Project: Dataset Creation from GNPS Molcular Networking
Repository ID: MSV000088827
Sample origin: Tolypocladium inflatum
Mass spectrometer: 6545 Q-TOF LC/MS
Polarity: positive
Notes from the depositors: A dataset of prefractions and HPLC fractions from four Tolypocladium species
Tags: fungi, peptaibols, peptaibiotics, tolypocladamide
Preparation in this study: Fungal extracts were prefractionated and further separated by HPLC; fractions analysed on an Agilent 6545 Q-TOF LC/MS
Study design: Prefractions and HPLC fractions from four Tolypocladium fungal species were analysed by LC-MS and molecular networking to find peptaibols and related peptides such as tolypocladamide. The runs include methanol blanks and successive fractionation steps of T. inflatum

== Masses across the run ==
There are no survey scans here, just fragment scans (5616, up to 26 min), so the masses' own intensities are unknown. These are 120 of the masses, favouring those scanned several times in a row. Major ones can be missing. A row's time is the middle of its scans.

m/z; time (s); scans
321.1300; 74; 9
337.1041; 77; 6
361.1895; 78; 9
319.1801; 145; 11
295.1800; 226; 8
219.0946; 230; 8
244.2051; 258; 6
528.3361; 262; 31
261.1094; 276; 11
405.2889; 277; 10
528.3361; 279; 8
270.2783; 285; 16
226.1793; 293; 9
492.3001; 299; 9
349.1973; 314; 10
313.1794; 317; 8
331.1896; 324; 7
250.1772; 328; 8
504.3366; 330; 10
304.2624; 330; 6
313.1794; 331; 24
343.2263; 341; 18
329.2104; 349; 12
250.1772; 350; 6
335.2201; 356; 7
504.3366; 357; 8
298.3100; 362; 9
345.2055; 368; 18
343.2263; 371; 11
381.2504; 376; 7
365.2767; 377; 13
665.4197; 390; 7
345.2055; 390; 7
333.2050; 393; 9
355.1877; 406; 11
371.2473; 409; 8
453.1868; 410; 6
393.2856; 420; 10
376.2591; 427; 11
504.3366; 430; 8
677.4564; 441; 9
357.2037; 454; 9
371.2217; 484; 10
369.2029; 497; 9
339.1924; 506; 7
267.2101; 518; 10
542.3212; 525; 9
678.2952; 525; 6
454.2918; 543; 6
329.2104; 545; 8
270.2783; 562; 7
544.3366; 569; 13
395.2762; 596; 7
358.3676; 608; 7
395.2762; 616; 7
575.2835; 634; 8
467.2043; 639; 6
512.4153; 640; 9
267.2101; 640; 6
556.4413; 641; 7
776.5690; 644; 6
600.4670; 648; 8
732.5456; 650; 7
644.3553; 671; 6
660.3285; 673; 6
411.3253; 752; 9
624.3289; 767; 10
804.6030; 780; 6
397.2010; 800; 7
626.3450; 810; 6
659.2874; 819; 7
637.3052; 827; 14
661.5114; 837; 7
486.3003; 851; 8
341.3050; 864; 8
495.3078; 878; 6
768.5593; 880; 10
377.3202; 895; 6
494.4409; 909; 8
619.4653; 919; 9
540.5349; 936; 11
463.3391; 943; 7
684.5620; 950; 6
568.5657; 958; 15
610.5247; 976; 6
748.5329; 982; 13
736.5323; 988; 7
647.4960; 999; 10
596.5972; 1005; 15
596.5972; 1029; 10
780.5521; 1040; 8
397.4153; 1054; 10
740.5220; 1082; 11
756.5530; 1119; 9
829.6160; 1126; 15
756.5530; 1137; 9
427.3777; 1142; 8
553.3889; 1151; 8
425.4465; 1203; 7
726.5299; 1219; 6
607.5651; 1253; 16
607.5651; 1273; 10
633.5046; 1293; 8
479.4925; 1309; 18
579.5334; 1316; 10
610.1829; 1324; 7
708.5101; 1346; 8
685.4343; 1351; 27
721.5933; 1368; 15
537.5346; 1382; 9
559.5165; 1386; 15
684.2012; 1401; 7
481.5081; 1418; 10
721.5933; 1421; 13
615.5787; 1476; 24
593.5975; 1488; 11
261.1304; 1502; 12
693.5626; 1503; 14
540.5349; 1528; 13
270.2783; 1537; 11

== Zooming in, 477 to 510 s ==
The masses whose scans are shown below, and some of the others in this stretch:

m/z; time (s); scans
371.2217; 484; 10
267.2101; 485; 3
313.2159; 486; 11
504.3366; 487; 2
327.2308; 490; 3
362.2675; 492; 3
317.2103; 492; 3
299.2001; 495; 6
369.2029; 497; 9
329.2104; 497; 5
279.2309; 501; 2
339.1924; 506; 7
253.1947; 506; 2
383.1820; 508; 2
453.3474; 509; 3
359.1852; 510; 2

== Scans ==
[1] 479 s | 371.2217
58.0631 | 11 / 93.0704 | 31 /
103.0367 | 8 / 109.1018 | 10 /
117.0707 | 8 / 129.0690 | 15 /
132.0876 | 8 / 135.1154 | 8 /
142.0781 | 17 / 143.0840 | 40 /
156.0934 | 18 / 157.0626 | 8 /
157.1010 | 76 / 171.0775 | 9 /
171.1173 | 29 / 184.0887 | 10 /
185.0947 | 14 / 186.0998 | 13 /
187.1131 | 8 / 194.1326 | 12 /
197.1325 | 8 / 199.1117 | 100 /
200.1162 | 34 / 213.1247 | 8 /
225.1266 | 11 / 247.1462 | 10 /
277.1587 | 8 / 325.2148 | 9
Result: Ion formula probably C23H31O4+. A better scan would help confirm this. Confidence 0.88.
Annotated peaks: m/z 93.0704 C7H9+; m/z 109.1018 C8H13+; m/z 117.0707 C9H9+; m/z 129.0690 C10H9+; m/z 142.0781 C11H10+•; m/z 156.0934 C12H12+•; m/z 157.1010 C12H13+; m/z 171.1173 C13H15+; m/z 197.1325 C15H17+; m/z 199.1117 C14H15O+; m/z 225.1266 C16H17O+; m/z 277.1587 C20H21O+

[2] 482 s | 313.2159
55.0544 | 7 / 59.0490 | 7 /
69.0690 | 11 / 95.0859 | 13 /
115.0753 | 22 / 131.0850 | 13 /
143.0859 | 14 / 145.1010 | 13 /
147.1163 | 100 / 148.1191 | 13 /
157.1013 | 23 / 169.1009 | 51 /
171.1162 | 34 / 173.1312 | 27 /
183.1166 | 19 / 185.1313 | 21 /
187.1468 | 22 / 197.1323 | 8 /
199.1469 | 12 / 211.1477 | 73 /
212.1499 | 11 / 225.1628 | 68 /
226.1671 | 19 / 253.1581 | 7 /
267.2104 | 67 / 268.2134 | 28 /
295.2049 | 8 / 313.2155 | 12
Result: The ion is C21H29O2+. Confidence 1.00.
Annotated peaks: m/z 55.0544 C4H7+; m/z 59.0490 C3H7O+; m/z 69.0690 C5H9+; m/z 95.0859 C7H11+; m/z 115.0753 C6H11O2+; m/z 131.0850 C10H11+; m/z 143.0859 C11H11+; m/z 145.1010 C11H13+; m/z 147.1163 C11H15+; m/z 157.1013 C12H13+; m/z 169.1009 C13H13+; m/z 171.1162 C13H15+; m/z 183.1166 C14H15+; m/z 185.1313 C14H17+; m/z 197.1323 C15H17+; m/z 199.1469 C15H19+; m/z 211.1477 C16H19+; m/z 225.1628 C17H21+ (loss of C4H8O2); m/z 253.1581 C18H21O+ (loss of C3H8O); m/z 267.2104 C20H27+ (loss of CH2O2); m/z 295.2049 C21H27O+ (loss of H2O); m/z 313.2155 C21H29O2+ precursor

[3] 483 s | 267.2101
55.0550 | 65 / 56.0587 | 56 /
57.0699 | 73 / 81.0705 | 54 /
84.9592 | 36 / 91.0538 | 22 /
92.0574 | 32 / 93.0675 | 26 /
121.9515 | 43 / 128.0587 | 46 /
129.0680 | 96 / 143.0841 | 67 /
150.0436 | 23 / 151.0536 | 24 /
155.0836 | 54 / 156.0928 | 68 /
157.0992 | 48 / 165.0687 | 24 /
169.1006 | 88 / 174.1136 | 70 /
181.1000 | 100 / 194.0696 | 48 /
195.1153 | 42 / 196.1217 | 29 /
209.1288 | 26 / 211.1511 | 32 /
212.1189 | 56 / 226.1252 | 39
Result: Ion formula probably C20H27+. Much of the strong signal is not assigned to this ion.

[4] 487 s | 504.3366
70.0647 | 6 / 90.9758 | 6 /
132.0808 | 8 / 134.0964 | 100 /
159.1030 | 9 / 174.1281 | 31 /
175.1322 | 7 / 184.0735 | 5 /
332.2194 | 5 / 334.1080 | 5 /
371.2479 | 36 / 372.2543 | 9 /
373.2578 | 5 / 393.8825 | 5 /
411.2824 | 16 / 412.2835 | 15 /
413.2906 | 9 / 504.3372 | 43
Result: Small ions: 134.0964 C9H12N+, 132.0808 C9H10N+, 70.0647 C4H8N+.

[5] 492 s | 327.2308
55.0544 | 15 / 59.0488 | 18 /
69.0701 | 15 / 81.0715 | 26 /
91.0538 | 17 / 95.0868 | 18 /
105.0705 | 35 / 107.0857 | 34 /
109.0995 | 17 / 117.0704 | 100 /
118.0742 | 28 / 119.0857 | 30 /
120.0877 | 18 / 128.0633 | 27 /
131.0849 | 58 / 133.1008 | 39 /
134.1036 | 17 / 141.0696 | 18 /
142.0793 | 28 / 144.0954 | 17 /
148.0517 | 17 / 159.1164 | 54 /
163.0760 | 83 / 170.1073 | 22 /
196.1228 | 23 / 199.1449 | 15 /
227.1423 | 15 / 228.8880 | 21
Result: The ion is C22H31O2+. A better scan would help confirm this. Confidence 0.95.
Annotated peaks: m/z 55.0544 C4H7+; m/z 59.0488 C3H7O+; m/z 69.0701 C5H9+; m/z 91.0538 C7H7+; m/z 105.0705 C8H9+; m/z 107.0857 C8H11+; m/z 117.0704 C9H9+; m/z 119.0857 C9H11+; m/z 131.0849 C10H11+; m/z 133.1008 C10H13+; m/z 141.0696 C11H9+; m/z 148.0517 C9H8O2+•; m/z 159.1164 C12H15+; m/z 163.0760 C10H11O2+; m/z 227.1423 C16H19O+

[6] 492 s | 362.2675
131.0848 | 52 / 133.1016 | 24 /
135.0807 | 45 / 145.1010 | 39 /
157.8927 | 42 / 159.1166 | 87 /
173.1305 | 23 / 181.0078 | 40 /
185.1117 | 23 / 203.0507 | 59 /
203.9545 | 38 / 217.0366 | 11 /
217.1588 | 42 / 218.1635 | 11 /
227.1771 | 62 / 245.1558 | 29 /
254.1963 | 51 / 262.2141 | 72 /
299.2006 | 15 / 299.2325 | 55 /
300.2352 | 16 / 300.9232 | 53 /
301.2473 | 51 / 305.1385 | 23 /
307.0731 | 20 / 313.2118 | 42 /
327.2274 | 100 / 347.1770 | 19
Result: The ion is C22H36NO3+. A better scan would help confirm this. Much of the strong signal is not assigned to this ion.

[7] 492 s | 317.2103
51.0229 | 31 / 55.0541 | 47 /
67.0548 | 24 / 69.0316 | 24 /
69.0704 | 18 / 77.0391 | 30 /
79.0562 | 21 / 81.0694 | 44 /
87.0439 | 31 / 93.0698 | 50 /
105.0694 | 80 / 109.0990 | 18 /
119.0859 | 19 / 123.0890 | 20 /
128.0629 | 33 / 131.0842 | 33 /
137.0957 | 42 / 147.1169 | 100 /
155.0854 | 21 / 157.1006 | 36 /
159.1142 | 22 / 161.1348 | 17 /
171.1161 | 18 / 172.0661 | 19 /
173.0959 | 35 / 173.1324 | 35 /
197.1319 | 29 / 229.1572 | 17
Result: Likely formula C20H28O3 ([M+H]+, ion C20H29O3+). Confidence 0.97.
Annotated peaks: m/z 51.0229 C4H3+; m/z 55.0541 C4H7+; m/z 67.0548 C5H7+; m/z 69.0704 C5H9+; m/z 77.0391 C6H5+; m/z 81.0694 C6H9+; m/z 87.0439 C4H7O2+; m/z 93.0698 C7H9+; m/z 105.0694 C8H9+; m/z 119.0859 C9H11+; m/z 137.0957 C9H13O+; m/z 147.1169 C11H15+; m/z 155.0854 C12H11+; m/z 157.1006 C12H13+; m/z 171.1161 C13H15+; m/z 173.0959 C12H13O+; m/z 173.1324 C13H17+; m/z 197.1319 C15H17+
Candidates for C20H28O3 [M+H]+, with the chance of each: hydroxyretinoate, CC(C=CC1=C(C)C(O)CCC1(C)C)=CC=CC(C)=CC(=O)O: 13%; other: 87%

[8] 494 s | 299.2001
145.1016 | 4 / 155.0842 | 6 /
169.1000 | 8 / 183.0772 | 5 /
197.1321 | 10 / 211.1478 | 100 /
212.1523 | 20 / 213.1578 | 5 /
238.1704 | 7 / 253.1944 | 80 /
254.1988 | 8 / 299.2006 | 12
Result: The ion is C20H27O2+. Confidence 1.00.
Annotated peaks: m/z 145.1016 C11H13+; m/z 197.1321 C15H17+; m/z 211.1478 C16H19+ (loss of C4H8O2); m/z 253.1944 C19H25+ (loss of CH2O2); m/z 299.2006 C20H27O2+ precursor

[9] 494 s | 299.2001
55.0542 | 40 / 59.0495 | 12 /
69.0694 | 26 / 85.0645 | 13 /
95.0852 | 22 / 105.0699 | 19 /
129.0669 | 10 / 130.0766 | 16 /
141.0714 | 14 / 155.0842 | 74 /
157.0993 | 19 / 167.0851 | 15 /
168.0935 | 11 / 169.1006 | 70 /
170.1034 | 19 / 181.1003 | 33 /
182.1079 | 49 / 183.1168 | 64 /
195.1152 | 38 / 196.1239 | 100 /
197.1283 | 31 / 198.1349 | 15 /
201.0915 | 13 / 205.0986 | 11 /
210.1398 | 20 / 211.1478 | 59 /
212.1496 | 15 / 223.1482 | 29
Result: The ion is C20H27O2+. Confidence 1.00.
Annotated peaks: m/z 55.0542 C4H7+; m/z 59.0495 C3H7O+; m/z 69.0694 C5H9+; m/z 85.0645 C5H9O+; m/z 95.0852 C7H11+; m/z 105.0699 C8H9+; m/z 130.0766 C10H10+•; m/z 167.0851 C13H11+; m/z 168.0935 C13H12+•; m/z 169.1006 C13H13+; m/z 181.1003 C14H13+; m/z 182.1079 C14H14+•; m/z 183.1168 C14H15+; m/z 196.1239 C15H16+•; m/z 201.0915 C13H13O2+ (loss of C7H14); m/z 210.1398 C16H18+•; m/z 211.1478 C16H19+ (loss of C4H8O2); m/z 223.1482 C17H19+ (loss of C3H8O2)

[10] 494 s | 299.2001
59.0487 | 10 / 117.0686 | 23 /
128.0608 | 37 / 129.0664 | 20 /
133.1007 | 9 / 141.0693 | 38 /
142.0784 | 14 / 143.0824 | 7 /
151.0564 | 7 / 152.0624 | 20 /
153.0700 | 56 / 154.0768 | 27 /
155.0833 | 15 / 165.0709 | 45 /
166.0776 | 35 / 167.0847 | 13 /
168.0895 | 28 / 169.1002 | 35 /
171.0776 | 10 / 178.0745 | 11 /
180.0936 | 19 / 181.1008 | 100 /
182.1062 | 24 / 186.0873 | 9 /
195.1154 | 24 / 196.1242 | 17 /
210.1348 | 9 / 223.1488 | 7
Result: The ion is C20H27O2+. Confidence 1.00.
Annotated peaks: m/z 59.0487 C3H7O+; m/z 133.1007 C10H13+; m/z 141.0693 C11H9+; m/z 142.0784 C11H10+•; m/z 152.0624 C12H8+•; m/z 153.0700 C12H9+; m/z 154.0768 C12H10+•; m/z 166.0776 C13H10+•; m/z 167.0847 C13H11+; m/z 169.1002 C13H13+; m/z 180.0936 C14H12+•; m/z 181.1008 C14H13+; m/z 196.1242 C15H16+•; m/z 223.1488 C17H19+ (loss of C3H8O2)

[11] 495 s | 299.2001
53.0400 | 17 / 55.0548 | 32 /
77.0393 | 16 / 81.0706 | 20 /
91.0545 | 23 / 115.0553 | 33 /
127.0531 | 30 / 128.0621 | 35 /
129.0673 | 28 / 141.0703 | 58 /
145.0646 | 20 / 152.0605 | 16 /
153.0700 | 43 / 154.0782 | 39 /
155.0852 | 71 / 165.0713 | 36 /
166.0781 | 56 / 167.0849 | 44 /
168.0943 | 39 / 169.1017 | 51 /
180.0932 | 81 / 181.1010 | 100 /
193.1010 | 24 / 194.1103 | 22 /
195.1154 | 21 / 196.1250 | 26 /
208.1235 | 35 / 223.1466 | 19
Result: The ion is C20H27O2+. Confidence 1.00.
Annotated peaks: m/z 55.0548 C4H7+; m/z 77.0393 C6H5+; m/z 81.0706 C6H9+; m/z 91.0545 C7H7+; m/z 127.0531 C10H7+; m/z 128.0621 C10H8+•; m/z 141.0703 C11H9+; m/z 145.0646 C10H9O+; m/z 153.0700 C12H9+; m/z 154.0782 C12H10+•; m/z 155.0852 C12H11+; m/z 166.0781 C13H10+•; m/z 167.0849 C13H11+; m/z 169.1017 C13H13+; m/z 180.0932 C14H12+•; m/z 181.1010 C14H13+; m/z 196.1250 C15H16+•; m/z 208.1235 C16H16+•

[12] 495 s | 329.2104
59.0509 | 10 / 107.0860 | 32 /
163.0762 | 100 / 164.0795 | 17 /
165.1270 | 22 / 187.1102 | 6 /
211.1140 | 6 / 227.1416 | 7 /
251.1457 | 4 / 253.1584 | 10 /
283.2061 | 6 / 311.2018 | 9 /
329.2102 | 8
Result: The ion is C21H29O3+. A better scan would help confirm this.

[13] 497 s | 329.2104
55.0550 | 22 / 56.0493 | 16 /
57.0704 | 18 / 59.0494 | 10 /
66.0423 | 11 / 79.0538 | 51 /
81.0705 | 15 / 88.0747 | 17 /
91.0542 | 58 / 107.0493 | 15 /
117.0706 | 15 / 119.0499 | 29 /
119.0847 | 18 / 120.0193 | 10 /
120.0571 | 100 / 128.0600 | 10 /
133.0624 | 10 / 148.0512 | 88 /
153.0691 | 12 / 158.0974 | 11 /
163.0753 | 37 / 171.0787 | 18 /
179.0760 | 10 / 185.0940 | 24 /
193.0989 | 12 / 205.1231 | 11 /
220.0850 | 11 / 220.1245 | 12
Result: The ion is C21H29O3+. Confidence 0.95.
Annotated peaks: m/z 55.0550 C4H7+; m/z 57.0704 C4H9+; m/z 59.0494 C3H7O+; m/z 79.0538 C6H7+; m/z 81.0705 C6H9+; m/z 91.0542 C7H7+; m/z 107.0493 C7H7O+; m/z 117.0706 C9H9+; m/z 119.0499 C8H7O+; m/z 119.0847 C9H11+; m/z 120.0571 C8H8O+•; m/z 148.0512 C9H8O2+•; m/z 153.0691 C12H9+; m/z 163.0753 C10H11O2+

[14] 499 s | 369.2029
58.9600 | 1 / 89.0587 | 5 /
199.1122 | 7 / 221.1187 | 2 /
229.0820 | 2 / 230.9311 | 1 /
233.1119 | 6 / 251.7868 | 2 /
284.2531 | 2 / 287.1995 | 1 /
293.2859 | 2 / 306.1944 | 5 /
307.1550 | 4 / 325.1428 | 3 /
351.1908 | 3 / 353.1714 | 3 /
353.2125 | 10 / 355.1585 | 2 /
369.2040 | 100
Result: The ion is C21H30NaO4+. A better scan would help confirm this.

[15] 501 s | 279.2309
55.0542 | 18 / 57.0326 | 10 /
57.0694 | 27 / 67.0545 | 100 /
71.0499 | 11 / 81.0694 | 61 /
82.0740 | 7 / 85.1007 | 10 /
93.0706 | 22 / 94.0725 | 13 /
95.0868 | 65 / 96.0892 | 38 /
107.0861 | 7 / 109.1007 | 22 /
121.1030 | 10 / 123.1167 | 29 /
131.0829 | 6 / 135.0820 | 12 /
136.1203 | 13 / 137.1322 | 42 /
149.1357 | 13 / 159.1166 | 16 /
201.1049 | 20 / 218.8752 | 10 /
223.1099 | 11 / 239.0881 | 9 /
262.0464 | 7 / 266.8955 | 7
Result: Ion formula probably C18H31O2+. A better scan would help confirm this. Confidence 0.89.
Annotated peaks: m/z 55.0542 C4H7+; m/z 57.0326 C3H5O+; m/z 57.0694 C4H9+; m/z 67.0545 C5H7+; m/z 71.0499 C4H7O+; m/z 81.0694 C6H9+; m/z 85.1007 C6H13+; m/z 93.0706 C7H9+; m/z 107.0861 C8H11+; m/z 109.1007 C8H13+; m/z 123.1167 C9H15+; m/z 137.1322 C10H17+

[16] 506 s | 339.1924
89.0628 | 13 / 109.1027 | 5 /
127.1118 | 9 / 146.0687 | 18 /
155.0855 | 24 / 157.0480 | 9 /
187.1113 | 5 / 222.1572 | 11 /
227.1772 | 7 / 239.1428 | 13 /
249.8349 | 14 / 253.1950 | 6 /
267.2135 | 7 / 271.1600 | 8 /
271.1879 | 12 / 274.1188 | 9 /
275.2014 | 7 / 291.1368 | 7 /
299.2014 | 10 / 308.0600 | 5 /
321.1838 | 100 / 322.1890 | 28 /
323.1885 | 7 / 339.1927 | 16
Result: Ion formula probably C20H28NaO3+.

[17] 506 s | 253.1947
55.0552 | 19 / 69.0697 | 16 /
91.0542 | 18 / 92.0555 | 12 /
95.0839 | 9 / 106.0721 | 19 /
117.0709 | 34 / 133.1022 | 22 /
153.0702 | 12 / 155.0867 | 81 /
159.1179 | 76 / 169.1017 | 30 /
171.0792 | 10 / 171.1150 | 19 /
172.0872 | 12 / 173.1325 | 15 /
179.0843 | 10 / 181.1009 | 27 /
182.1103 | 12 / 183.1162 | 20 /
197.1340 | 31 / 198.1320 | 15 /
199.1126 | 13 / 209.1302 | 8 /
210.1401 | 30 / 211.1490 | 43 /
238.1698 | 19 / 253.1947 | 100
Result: The ion is C19H25+. A better scan would help confirm this.

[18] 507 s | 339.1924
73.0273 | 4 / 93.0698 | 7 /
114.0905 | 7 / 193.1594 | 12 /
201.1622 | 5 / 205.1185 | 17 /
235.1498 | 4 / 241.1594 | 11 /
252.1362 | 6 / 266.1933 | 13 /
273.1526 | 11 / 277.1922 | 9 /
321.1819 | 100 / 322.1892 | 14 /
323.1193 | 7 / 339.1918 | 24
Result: Likely formula C20H28O3 ([M+Na]+, ion C20H28NaO3+). A better scan would help confirm this. Confidence 0.83.
Annotated peaks: m/z 73.0273 C3H5O2+; m/z 93.0698 C7H9+; m/z 193.1594 C13H21O+; m/z 321.1819 C20H26NaO2+ (loss of H2O); m/z 322.1892 C20H27NaO2+•; m/z 339.1918 C20H28NaO3+ precursor
Candidates for C20H28O3 [M+Na]+, with the chance of each: CC(C)(O)c1ccc2c(c1)CCC1C(C)(C(=O)O)CCCC21C: 31%; CC(C)c1ccc2c(c1)C(O)CC1C(C)(C(=O)O)CCCC21C: 8%; other: 61%

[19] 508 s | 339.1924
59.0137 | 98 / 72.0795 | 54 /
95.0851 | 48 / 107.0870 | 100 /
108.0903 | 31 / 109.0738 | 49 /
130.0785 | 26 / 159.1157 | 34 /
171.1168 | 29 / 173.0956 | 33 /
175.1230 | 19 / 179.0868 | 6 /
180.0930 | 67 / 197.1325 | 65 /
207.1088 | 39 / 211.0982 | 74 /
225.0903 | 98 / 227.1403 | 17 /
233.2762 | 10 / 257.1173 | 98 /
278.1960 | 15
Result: Ion formula probably C20H28NaO3+. A better scan would help confirm this.

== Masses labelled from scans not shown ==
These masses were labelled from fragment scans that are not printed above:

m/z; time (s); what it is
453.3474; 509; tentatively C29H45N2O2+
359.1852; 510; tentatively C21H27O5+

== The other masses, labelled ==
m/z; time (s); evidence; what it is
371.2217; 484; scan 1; tentatively C23H31O4+
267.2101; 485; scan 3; tentatively C20H27+ (the spectrum may be mixed)
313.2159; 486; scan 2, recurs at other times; C21H29O2+ (perhaps background, or a peak's tail)
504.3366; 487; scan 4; unknown
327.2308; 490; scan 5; probably C22H31O2+
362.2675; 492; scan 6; probably C22H36NO3+ (the spectrum may be mixed)
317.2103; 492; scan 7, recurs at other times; probably C20H28O3 [M+H]+ (perhaps background, or a peak's tail)
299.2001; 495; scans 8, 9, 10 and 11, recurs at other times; C20H27O2+ (perhaps background, or a peak's tail)
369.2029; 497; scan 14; probably C21H30NaO4+
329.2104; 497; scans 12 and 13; probably C21H29O3+
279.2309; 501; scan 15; tentatively C18H31O2+
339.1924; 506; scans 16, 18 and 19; probably C20H28O3 [M+Na]+
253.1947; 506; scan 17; probably C19H25+
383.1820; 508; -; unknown